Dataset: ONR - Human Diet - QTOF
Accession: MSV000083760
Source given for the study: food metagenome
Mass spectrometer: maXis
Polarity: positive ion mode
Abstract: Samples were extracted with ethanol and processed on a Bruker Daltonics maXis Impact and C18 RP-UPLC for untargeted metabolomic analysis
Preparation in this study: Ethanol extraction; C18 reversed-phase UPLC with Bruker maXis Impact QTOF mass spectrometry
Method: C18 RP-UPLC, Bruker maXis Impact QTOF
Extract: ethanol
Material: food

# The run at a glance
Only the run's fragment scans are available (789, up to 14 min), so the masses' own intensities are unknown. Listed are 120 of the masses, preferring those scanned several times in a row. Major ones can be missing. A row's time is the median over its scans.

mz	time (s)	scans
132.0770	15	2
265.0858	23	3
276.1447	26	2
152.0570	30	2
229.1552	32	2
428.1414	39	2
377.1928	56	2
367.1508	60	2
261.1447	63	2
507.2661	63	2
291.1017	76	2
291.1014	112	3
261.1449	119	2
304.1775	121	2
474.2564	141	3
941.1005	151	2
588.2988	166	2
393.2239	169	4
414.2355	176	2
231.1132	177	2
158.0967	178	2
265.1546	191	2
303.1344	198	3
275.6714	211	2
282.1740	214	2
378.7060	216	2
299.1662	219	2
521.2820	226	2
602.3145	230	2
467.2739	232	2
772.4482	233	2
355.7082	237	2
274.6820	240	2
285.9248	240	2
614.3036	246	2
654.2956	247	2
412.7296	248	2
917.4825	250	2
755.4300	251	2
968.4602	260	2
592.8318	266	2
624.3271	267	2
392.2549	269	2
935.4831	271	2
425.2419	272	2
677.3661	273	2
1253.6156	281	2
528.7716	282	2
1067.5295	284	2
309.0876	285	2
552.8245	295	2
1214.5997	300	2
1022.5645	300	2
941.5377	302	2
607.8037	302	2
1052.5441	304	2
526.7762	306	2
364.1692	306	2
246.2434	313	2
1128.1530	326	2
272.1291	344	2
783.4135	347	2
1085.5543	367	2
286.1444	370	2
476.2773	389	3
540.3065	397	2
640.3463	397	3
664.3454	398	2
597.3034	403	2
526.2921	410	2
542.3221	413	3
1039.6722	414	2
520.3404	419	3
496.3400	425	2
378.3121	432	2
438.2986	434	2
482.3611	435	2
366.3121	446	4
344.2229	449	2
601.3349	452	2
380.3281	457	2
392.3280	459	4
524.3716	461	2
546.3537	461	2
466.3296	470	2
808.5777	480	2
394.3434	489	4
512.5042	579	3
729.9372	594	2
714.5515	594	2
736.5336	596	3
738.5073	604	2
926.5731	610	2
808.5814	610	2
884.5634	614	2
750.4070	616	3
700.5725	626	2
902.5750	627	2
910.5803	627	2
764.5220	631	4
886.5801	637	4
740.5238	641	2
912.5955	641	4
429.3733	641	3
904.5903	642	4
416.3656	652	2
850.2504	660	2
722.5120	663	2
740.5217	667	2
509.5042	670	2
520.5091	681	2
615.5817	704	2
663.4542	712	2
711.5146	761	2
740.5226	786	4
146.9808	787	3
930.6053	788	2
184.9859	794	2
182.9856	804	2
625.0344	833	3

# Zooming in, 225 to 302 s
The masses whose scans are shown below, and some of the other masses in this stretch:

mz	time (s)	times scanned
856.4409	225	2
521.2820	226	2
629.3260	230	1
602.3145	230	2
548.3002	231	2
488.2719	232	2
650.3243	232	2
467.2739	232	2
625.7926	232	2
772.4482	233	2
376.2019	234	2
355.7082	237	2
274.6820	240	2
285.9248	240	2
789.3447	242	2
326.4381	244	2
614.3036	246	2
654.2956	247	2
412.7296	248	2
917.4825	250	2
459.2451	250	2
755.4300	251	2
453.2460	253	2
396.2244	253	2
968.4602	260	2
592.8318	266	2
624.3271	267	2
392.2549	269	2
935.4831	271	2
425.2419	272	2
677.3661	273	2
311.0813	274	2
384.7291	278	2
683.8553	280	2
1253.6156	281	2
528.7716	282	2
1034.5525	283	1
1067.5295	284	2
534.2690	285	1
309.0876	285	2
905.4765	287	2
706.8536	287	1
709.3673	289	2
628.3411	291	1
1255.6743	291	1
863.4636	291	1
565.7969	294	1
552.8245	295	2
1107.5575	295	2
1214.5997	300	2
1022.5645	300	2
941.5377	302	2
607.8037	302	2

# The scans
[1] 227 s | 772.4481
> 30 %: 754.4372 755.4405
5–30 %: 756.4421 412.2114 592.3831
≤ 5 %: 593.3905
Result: Likely formula C39H65NO14 ([M+H]+, ion C39H66NO14+).
Assigned peaks:
  754.4372 C39H64NO13+
  593.3905 C30H57O11+
  412.2114 C24H30NO5+

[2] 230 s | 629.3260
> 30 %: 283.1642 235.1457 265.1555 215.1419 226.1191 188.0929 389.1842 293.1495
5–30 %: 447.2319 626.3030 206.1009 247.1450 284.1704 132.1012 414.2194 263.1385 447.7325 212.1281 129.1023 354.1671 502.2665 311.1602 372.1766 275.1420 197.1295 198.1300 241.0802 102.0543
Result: Low-mass fragments fit 129.1023 C6H13N2O+. No confident formula. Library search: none.

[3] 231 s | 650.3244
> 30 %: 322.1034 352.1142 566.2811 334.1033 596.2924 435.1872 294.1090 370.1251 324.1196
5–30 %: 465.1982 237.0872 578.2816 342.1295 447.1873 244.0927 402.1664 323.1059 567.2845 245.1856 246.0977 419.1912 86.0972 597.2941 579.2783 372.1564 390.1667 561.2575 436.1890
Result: Precursor loses 3 H2O to 596.2924. Low-mass fragments fit 86.0972 C5H12N+. No confident formula. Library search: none.

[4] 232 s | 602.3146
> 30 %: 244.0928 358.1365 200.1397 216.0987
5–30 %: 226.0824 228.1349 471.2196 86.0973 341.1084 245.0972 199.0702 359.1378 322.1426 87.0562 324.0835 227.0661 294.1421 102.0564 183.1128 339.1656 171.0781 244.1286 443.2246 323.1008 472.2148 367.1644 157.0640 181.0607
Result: [M+H]+ of C25H43N7O10; a weak lead is CC(C)CC(NC(=O)C(CC(C)C)NC(=O)C(CC(N)=O)NC(=O)C(CCC(=O)O)NC(=O)C(N)CC(N)=O)C(=O)O or something close to it.
Structure candidates for C25H43N7O10 [M+H]+, most likely first:
  CC(C)CC(NC(=O)C(CC(C)C)NC(=O)C(CC(N)=O)NC(=O)C(CCC(=O)O)NC(=O)C(N)CC(N)=O)C(=O)O 0.18
  CCC(C)C(NC(=O)C(CC(N)=O)NC(=O)C(CCC(=O)O)NC(=O)C(N)CC(N)=O)C(=O)NC(CC(C)C)C(=O)O (in silico) 0.03
  other 0.79
Assigned peaks:
  472.2148 C18H30N7O8+
  471.2196 C19H31N6O8+
  443.2246 C18H31N6O7+
  358.1365 C13H20N5O7+
  339.1656 C14H27O9+
  322.1426 C16H16N7O+
  294.1421 C9H20N5O6+
  244.0928 C9H14N3O5+
  228.1349 C10H18N3O3+
  227.0661 C9H11N2O5+
  226.0824 C9H12N3O4+
  216.0987 C8H14N3O4+
  200.1397 C9H18N3O2+
  199.0702 C6H9N5O3+•
  183.1128 C9H15N2O2+
  181.0607 C8H9N2O3+
  87.0562 C3H7N2O+
  86.0973 C5H12N+

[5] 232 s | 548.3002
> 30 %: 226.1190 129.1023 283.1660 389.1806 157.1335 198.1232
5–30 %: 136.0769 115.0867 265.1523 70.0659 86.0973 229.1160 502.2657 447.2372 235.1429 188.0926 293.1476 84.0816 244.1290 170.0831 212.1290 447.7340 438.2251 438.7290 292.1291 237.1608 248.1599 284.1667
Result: Low-mass fragments fit 129.1023 C6H13N2O+, 115.0867 C5H11N2O+, 86.0973 C5H12N+, 84.0816 C5H10N+, 70.0659 C4H8N+. No confident formula. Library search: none.

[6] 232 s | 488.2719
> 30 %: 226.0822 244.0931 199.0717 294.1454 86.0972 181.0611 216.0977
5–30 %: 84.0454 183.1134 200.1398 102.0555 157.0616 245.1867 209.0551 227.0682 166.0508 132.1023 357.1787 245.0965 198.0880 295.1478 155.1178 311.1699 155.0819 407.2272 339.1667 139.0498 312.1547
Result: Likely formula C21H37N5O8 ([M+H]+, ion C21H38N5O8+). Likely class: Polypeptides.
Structure candidates for C21H37N5O8 [M+H]+, most likely first:
  CC(C)CC(NC(=O)C(CC(C)C)NC(=O)C(CC(N)=O)NC(=O)C(N)CCC(=O)O)C(=O)O (in silico) 0.06
  CCC(C)C(NC(=O)C(CC(N)=O)NC(=O)C(N)CCC(=O)O)C(=O)NC(CC(C)C)C(=O)O (in silico) 0.05
  CCC(C)C(NC(=O)C(CC(C)C)NC(=O)C(CC(N)=O)NC(=O)C(N)CCC(=O)O)C(=O)O (in silico) 0.03
  other 0.86
Assigned peaks:
  357.1787 C15H25N4O6+
  339.1667 C15H23N4O5+
  294.1454 C14H20N3O4+
  245.1867 C12H25N2O3+
  244.0931 C9H14N3O5+
  226.0822 C9H12N3O4+
  216.0977 C8H14N3O4+
  209.0551 C7H7N5O3+•
  200.1398 C9H18N3O2+
  199.0717 C8H11N2O4+
  198.0880 C8H12N3O3+
  183.1134 C9H15N2O2+
  181.0611 C8H9N2O3+
  166.0508 C8H8NO3+
  157.0616 C6H9N2O3+
  155.1178 C8H15N2O+
  155.0819 C7H11N2O2+
  139.0498 C6H7N2O2+
  132.1023 C6H14NO2+
  102.0555 C4H8NO2+
  86.0972 C5H12N+
  84.0454 C4H6NO+

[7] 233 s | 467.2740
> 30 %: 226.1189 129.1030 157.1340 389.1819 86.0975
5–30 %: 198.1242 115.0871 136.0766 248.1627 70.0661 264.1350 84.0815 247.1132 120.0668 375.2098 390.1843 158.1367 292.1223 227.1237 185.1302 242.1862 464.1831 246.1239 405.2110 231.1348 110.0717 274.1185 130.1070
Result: Low-mass fragments fit 157.1340 C8H17N2O+, 136.0766 C8H10NO+, 129.1030 C6H13N2O+, 115.0871 C5H11N2O+, 110.0717 C5H8N3+, 84.0815 C5H10N+. No confident formula. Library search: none.

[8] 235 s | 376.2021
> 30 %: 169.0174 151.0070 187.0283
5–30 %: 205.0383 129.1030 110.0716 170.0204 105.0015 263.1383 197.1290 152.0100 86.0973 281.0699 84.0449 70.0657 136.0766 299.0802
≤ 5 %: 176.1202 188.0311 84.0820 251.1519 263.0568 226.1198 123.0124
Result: Low-mass fragments fit 136.0766 C8H10NO+, 129.1030 C6H13N2O+, 110.0716 C5H8N3+, 86.0973 C5H12N+, 84.0449 C4H6NO+, 70.0657 C4H8N+. No confident formula. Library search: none.

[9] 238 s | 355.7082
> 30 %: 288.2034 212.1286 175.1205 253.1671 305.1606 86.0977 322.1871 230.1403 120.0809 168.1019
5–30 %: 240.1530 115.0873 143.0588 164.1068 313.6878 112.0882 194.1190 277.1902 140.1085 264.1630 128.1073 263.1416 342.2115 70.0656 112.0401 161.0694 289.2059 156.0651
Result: Low-mass fragments fit 128.1073 C7H14NO+, 120.0809 C8H10N+, 115.0873 C5H11N2O+, 112.0401 C5H6NO2+, 70.0656 C4H8N+. No confident formula. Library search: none.

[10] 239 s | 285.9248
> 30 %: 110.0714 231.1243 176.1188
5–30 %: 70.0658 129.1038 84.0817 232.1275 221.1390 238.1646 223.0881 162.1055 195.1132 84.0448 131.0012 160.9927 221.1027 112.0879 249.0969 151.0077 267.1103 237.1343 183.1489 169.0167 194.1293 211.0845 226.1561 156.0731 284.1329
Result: Low-mass fragments fit 84.0448 C4H6NO+, 70.0658 C4H8N+. No confident formula. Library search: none.

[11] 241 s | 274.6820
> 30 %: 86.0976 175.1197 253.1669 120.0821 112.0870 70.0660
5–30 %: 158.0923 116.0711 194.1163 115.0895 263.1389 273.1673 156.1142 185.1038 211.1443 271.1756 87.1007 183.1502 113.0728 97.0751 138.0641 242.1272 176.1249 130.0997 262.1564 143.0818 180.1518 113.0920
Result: No confident formula. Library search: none.

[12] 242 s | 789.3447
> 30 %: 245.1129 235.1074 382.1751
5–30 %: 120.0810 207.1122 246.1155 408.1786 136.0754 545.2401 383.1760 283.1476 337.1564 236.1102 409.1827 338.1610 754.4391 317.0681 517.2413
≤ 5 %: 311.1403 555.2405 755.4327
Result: Likely CC(N)C(=O)NC(Cc1ccc(O)cc1)C(=O)NC(Cc1ccccc1)C(=O)NC(Cc1ccc(O)cc1)C(=O)N1CCCC1C(=O)NC(CCC(=O)O)C(=O)O or a close isomer (C40H48N6O11, [M+H]+). Likely class: Polypeptides.
Assigned peaks:
  408.1786 C19H26N3O7+
  337.1564 C20H21N2O3+
  317.0681 C17H9N4O3+
  311.1403 C18H19N2O3+
  207.1122 C9H13N5O+•
  136.0754 C8H10NO+
  120.0810 C8H10N+

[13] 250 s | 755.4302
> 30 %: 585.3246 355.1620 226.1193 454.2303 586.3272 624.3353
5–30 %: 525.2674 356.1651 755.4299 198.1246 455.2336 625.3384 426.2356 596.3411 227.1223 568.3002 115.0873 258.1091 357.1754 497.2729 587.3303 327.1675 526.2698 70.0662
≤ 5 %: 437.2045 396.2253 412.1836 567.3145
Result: Likely formula C34H58N8O11 ([M+H]+, ion C34H59N8O11+).
Assigned peaks:
  755.4299 C34H59N8O11+ (precursor)
  624.3353 C28H46N7O9+
  596.3411 C27H46N7O8+
  585.3246 C26H45N6O9+
  568.3002 C26H42N5O9+
  567.3145 C26H43N6O8+
  525.2674 C23H37N6O8+
  258.1091 C10H16N3O5+
  226.1193 C10H16N3O3+
  198.1246 C9H16N3O2+
  115.0873 C5H11N2O+
  70.0662 C4H8N+

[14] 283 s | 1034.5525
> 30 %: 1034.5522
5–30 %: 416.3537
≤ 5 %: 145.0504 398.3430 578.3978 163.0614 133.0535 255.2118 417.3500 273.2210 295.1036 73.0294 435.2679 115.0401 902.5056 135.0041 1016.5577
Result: Likely Tomatine, CC1CCC2(NC1)OC1CC3C4CCC5CC(OC6OC(CO)C(OC7OC(CO)C(O)C(OC8OCC(O)C(O)C8O)C7OC7OC(CO)C(O)C(O)C7O)C(O)C6O)CCC5(C)C4CCC3(C)C1C2C or a close isomer (C50H83NO21, [M+H]+). Likely class: Steroids and steroid derivatives.
Assigned peaks:
  1034.5522 C50H84NO21+ (precursor)
  902.5056 C49H74O15+•
  578.3978 C37H54O5+•
  435.2679 C32H35O+
  416.3537 C27H46NO2+
  398.3430 C27H44NO+
  295.1036 C11H19O9+
  273.2210 C19H29O+
  255.2118 C19H27+
  163.0614 C6H11O5+
  145.0504 C6H9O4+
  133.0535 C8H7NO+•
  115.0401 C5H7O3+
  73.0294 C3H5O2+

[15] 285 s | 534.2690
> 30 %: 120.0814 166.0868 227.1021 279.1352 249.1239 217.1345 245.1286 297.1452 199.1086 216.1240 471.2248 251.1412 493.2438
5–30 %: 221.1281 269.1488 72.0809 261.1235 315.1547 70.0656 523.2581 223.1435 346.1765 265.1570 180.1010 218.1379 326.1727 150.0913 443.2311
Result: Low-mass fragments fit 120.0814 C8H10N+, 72.0809 C4H10N+, 70.0656 C4H8N+. No confident formula. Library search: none.

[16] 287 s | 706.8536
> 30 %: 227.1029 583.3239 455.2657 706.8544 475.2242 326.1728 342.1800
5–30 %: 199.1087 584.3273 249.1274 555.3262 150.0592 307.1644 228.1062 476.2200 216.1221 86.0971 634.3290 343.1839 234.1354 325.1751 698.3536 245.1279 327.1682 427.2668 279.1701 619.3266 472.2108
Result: Low-mass fragments fit 86.0971 C5H12N+. No confident formula. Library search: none.

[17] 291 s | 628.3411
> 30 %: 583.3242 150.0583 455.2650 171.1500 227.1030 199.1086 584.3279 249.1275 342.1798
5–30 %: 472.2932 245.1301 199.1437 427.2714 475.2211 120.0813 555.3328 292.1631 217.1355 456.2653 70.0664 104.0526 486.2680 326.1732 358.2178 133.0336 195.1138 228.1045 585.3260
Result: Low-mass fragments fit 171.1500 C9H19N2O+, 120.0813 C8H10N+. No confident formula. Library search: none.

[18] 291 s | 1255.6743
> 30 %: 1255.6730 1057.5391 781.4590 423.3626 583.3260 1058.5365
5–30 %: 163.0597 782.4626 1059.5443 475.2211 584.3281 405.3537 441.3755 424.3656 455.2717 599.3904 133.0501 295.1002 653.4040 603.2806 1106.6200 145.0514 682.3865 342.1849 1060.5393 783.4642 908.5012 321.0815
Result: Low-mass fragments fit 145.0514 C7H5N4+, 133.0501 C5H9O4+. No confident formula. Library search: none.

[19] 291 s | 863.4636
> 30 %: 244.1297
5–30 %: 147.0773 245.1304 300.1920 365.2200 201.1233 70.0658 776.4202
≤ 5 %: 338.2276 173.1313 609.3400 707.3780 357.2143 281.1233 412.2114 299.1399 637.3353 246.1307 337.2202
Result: Low-mass fragments fit 147.0773 C5H11N2O3+, 70.0658 C4H8N+. No confident formula. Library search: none.

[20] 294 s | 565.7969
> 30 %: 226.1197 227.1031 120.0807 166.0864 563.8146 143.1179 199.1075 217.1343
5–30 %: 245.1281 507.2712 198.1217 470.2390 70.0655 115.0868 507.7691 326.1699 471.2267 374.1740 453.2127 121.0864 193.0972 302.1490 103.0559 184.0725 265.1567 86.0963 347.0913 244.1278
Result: Low-mass fragments fit 143.1179 C7H15N2O+, 120.0807 C8H10N+, 115.0868 C5H11N2O+, 86.0963 C5H12N+, 70.0655 C4H8N+. No confident formula. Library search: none.

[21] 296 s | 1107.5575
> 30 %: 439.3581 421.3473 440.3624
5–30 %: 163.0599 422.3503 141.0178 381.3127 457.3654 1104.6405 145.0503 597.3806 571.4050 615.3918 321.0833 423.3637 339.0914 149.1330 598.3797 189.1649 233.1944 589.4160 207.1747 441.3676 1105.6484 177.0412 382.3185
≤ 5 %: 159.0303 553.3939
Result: [M+H]+ of C53H86O24; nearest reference CC1(C)CC2C3=CCC4C5(C)CCC(OC6OC(C(=O)O)C(O)C(O)C6OC6OC(CO)C(O)C(O)C6O)C(C)(CO)C5CCC4(C)C3(C)CCC2(C)C(OC2OCC(O)C(OC3OC(CO)C(O)C(O)C3O)C2O)C1O, or a close isomer. Belongs to Lipids and lipid-like molecules > Prenol lipids.
Assigned peaks:
  615.3918 C36H55O8+
  439.3581 C30H47O2+
  423.3637 C30H47O+
  421.3473 C30H45O+
  321.0833 C12H17O10+
  189.1649 C14H21+
  163.0599 C6H11O5+
  149.1330 C11H17+
  145.0503 C6H9O4+
  141.0178 C6H5O4+

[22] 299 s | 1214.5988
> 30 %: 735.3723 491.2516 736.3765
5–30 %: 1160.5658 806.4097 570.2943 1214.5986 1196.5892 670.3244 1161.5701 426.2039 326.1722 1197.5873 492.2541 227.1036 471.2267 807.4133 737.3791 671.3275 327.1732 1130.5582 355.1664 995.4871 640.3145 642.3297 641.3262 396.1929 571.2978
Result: Precursor loses H2O to 1196.5892, 3 H2O to 1160.5658. No confident formula. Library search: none.

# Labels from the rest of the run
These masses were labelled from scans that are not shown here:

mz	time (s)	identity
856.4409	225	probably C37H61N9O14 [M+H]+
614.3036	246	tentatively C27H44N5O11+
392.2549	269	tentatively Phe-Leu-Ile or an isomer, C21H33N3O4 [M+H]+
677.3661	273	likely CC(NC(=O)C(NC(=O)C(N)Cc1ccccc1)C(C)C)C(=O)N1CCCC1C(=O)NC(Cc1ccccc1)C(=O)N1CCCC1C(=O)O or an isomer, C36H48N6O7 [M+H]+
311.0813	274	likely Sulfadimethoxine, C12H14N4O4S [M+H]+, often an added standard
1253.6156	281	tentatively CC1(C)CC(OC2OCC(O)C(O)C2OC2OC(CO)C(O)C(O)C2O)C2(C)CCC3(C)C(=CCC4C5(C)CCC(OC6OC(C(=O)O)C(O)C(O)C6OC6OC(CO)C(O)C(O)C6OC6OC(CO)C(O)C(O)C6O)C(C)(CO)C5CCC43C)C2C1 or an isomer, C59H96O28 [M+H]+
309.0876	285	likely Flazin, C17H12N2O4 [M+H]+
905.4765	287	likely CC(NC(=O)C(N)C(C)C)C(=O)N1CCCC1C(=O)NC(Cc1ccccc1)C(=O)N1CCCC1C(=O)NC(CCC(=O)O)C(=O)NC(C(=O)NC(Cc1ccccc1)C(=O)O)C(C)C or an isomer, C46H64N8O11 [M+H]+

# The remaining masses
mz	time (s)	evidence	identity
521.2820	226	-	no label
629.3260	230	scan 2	no label
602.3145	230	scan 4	tentatively CC(C)CC(NC(=O)C(CC(C)C)NC(=O)C(CC(N)=O)NC(=O)C(CCC(=O)O)NC(=O)C(N)CC(N)=O)C(=O)O or an isomer, C25H43N7O10 [M+H]+
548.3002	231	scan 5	no label
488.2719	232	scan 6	probably C21H37N5O8 [M+H]+
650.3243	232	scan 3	no label
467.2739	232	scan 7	no label
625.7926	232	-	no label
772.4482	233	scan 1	probably C39H65NO14 [M+H]+
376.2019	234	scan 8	no label
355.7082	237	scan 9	no label
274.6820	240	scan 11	no label
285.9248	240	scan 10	no label
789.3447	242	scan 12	likely CC(N)C(=O)NC(Cc1ccc(O)cc1)C(=O)NC(Cc1ccccc1)C(=O)NC(Cc1ccc(O)cc1)C(=O)N1CCCC1C(=O)NC(CCC(=O)O)C(=O)O or an isomer, C40H48N6O11 [M+H]+
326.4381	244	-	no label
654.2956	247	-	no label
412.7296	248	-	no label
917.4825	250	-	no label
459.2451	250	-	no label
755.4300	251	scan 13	probably C34H58N8O11 [M+H]+
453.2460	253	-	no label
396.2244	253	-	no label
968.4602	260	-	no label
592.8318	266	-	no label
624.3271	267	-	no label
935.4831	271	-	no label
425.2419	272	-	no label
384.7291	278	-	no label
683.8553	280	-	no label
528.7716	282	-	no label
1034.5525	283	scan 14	likely Tomatine or an isomer, C50H83NO21 [M+H]+
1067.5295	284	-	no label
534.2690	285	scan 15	no label
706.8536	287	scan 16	no label
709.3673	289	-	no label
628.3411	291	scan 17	no label
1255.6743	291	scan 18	no label
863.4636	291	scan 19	no label
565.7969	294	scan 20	no label
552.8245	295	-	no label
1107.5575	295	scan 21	tentatively CC1(C)CC2C3=CCC4C5(C)CCC(OC6OC(C(=O)O)C(O)C(O)C6OC6OC(CO)C(O)C(O)C6O)C(C)(CO)C5CCC4(C)C3(C)CCC2(C)C(OC2OCC(O)C(OC3OC(CO)C(O)C(O)C3O)C2O)C1O or an isomer, C53H86O24 [M+H]+
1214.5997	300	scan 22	no label
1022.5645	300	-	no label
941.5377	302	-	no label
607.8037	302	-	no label